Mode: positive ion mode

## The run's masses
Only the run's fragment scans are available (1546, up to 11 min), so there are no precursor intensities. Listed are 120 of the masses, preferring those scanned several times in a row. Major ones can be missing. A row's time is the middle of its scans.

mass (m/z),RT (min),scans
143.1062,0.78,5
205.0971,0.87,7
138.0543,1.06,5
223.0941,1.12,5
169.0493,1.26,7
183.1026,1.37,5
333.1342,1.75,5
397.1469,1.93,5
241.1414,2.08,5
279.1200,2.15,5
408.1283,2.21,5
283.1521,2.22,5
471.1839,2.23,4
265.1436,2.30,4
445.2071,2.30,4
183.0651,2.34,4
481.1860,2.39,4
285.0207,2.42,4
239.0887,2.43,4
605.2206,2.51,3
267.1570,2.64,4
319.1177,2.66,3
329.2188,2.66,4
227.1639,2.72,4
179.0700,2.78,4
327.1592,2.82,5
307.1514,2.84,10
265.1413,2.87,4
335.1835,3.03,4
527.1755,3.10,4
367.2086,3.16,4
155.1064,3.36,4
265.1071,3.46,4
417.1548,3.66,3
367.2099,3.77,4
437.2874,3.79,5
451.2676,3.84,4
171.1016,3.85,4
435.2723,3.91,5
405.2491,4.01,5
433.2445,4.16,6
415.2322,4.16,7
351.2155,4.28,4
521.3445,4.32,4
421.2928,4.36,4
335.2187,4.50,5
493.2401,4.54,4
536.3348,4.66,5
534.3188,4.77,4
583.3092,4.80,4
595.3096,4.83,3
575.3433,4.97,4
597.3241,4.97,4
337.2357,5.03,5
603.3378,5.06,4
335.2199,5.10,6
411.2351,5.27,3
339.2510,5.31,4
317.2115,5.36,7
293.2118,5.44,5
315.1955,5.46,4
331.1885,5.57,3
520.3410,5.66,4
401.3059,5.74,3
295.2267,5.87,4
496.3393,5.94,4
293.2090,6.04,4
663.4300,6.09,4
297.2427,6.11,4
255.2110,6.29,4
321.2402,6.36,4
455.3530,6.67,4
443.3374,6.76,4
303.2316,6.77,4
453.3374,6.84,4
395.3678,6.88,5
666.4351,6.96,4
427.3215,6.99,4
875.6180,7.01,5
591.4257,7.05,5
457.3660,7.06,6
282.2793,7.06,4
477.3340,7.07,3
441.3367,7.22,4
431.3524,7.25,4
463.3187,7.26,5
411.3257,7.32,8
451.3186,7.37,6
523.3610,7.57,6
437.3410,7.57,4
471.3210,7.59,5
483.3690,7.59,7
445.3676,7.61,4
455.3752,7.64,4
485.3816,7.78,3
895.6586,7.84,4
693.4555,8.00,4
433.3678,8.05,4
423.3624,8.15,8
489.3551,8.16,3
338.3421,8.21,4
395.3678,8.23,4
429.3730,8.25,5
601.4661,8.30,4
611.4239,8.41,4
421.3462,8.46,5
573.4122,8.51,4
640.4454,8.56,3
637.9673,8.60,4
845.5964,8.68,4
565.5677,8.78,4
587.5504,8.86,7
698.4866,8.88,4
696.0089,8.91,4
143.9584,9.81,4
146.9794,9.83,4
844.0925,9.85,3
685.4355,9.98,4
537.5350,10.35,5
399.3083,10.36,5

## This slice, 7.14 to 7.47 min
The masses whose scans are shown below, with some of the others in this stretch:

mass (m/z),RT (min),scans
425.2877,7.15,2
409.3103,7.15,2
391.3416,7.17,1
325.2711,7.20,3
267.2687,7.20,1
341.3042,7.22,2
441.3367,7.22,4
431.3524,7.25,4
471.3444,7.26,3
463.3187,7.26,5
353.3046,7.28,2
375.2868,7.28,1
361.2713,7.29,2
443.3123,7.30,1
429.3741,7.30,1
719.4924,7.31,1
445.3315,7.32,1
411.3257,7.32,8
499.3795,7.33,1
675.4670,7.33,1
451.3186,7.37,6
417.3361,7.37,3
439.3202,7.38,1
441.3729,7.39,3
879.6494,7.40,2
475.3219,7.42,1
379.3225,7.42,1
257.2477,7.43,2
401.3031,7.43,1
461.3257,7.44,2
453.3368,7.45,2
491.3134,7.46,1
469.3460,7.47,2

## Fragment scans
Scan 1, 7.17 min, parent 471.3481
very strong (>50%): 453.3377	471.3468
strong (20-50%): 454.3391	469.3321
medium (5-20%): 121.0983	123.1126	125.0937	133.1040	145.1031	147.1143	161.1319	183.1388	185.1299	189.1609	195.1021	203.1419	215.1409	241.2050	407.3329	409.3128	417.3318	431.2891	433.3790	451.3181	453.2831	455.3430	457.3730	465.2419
Assigned ions: 203.1419 C14H19O+, 195.1021 C11H15O3+. Best ion formula, uncertain: C30H47O4+.

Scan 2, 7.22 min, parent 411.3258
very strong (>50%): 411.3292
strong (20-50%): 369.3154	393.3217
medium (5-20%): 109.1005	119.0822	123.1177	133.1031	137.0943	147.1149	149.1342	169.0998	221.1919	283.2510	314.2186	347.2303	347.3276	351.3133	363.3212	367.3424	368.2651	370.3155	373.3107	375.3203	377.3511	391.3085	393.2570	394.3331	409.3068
Losses from the precursor: C2H2O to 369.3154, CH4S to 363.3212. Low-mass fragments fit 109.1005 C8H13+.

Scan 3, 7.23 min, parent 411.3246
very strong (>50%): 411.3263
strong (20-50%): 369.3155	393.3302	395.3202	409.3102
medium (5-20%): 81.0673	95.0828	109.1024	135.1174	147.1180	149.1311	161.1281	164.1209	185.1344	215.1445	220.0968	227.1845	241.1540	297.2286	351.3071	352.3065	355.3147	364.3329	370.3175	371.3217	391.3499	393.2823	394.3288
Best ion formula, uncertain: C28H43O2+. This scan alone may not settle the call.

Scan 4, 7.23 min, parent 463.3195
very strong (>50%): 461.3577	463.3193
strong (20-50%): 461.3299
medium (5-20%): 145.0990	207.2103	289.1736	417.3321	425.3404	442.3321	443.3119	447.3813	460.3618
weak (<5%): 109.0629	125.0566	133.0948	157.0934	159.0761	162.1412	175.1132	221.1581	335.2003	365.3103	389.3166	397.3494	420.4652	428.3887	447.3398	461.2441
Best ion formula, uncertain: C29H44NaO3+. This ion alone may not settle the call.

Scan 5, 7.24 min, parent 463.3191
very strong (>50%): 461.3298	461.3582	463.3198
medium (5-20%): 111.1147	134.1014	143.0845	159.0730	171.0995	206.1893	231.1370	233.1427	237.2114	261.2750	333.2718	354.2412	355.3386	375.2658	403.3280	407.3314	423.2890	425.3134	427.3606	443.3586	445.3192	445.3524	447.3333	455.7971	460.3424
The ion is C29H44NaO3+. This ion alone may not settle the call. Much of the strong signal is not assigned to this ion.

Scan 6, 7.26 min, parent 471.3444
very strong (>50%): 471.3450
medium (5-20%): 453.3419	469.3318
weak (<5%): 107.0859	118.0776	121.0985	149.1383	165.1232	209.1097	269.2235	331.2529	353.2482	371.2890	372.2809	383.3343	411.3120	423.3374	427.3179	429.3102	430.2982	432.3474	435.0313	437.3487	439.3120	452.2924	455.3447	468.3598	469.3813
Best ion formula, uncertain: C30H47O4+. This scan alone may not settle the call.

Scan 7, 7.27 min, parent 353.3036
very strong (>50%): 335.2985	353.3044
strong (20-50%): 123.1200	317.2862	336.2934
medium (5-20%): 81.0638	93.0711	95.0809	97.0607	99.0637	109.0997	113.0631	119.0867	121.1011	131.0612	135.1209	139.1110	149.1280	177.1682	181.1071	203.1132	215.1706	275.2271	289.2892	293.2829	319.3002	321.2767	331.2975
The ion is C22H41O3+. This scan alone may not settle the call. Much of the strong signal is not assigned to this ion.

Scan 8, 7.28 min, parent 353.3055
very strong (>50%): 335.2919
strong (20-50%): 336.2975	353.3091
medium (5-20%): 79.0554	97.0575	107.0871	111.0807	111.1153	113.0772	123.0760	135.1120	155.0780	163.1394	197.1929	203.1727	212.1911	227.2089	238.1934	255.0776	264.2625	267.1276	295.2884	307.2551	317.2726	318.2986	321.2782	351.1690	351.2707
The ion is C22H41O3+. This scan alone may not settle the call.

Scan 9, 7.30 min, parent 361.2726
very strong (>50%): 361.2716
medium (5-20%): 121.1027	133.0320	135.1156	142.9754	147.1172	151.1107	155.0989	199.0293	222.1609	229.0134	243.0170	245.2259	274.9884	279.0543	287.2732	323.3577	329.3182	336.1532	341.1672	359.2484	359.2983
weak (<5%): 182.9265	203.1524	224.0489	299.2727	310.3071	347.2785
Best ion formula, uncertain: C23H37O3+. This scan alone may not settle the call.

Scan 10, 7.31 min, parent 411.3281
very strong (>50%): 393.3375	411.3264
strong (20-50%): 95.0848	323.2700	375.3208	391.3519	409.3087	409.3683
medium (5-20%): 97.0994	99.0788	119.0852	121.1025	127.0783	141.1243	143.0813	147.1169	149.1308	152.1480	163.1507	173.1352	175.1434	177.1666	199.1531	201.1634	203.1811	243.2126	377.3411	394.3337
Losses from the precursor: H2S to 377.3411. Low-mass fragments fit 147.1169 C11H15+, 143.0813 C6H11N2O2+, 119.0852 C9H11+, 95.0848 C7H11+.

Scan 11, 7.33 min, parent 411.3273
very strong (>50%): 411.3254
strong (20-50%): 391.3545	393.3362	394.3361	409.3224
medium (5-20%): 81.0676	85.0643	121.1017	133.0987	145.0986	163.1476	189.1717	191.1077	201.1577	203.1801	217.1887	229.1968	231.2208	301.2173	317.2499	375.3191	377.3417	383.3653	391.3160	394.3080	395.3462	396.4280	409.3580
Best ion formula, uncertain: C28H43O2+. This scan alone may not settle the call. Much of the strong signal is not assigned to this ion.

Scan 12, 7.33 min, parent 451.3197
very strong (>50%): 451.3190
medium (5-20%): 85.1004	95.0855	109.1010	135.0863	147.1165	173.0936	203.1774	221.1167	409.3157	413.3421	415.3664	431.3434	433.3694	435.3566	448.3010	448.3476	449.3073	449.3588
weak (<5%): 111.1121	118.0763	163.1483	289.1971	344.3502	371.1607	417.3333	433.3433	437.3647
Low-mass fragments fit 163.1483 C12H19+, 147.1165 C11H15+, 109.1010 C8H13+, 95.0855 C7H11+, 85.1004 C6H13+.

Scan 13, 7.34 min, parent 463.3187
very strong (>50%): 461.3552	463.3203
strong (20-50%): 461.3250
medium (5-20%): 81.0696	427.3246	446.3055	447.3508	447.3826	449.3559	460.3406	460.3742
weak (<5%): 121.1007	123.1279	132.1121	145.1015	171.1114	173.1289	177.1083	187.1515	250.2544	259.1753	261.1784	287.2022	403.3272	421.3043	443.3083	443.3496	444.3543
Low-mass fragments fit 145.1015 C11H13+, 121.1007 C9H13+, 81.0696 C6H9+.

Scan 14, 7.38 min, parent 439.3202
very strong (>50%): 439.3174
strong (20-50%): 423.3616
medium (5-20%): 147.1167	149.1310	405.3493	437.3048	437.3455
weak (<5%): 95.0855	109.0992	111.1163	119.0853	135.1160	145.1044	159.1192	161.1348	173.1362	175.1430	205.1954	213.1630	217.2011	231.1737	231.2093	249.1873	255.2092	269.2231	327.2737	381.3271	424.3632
Best ion formula, uncertain: C27H44NaO3+. This ion alone may not settle the call.

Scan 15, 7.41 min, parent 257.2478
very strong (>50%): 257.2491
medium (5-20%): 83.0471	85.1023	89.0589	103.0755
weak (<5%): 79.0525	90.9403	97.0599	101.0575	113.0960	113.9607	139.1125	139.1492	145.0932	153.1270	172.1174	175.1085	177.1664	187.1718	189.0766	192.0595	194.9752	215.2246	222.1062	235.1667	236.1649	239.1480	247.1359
Low-mass fragments fit 113.0960 C7H13O+, 103.0755 C5H11O2+, 89.0589 C4H9O2+.

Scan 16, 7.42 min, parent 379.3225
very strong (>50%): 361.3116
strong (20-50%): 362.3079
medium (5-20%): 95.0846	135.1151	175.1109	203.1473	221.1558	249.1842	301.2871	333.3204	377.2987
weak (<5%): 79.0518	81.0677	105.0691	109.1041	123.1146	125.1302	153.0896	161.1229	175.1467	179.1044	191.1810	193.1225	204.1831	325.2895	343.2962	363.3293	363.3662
Best ion formula, uncertain: C24H43O3+. This scan alone may not settle the call.

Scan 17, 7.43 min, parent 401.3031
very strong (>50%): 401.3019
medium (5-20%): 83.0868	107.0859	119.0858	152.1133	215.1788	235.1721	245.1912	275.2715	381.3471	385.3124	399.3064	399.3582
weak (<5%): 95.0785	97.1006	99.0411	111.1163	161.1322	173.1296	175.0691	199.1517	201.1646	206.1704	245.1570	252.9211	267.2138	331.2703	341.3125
Best ion formula, uncertain: C24H42NaO3+. This ion alone may not settle the call.

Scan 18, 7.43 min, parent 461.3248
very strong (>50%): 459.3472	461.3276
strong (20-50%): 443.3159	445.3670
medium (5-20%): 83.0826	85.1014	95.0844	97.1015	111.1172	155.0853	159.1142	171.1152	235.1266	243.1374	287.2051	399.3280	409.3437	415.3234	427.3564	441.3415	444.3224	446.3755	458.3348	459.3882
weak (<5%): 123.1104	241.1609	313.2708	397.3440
Best ion formula, uncertain: C28H45O5+. This scan alone may not settle the call.

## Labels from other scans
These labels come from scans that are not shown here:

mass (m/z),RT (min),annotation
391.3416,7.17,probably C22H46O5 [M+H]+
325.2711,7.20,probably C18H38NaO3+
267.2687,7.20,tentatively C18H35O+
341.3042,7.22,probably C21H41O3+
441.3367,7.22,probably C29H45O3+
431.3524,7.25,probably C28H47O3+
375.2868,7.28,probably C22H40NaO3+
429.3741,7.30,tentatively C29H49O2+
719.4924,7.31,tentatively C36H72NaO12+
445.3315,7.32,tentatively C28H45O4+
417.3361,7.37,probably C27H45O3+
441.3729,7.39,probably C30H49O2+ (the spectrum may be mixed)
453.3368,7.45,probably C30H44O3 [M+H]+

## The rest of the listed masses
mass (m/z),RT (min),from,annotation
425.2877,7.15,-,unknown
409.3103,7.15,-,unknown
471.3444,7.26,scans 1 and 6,tentatively C30H47O4+
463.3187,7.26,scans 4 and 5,tentatively C29H44NaO3+
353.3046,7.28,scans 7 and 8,probably C22H41O3+ (the spectrum may be mixed)
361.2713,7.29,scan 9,tentatively C23H37O3+
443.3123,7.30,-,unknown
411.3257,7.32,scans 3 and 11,tentatively C28H43O2+
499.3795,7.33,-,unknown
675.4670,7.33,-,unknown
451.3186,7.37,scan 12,unknown
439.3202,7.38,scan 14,tentatively C27H44NaO3+
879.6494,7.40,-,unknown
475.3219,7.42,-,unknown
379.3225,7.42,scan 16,tentatively C24H43O3+
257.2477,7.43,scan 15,unknown
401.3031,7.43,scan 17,tentatively C24H42NaO3+
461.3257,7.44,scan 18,tentatively C28H45O5+
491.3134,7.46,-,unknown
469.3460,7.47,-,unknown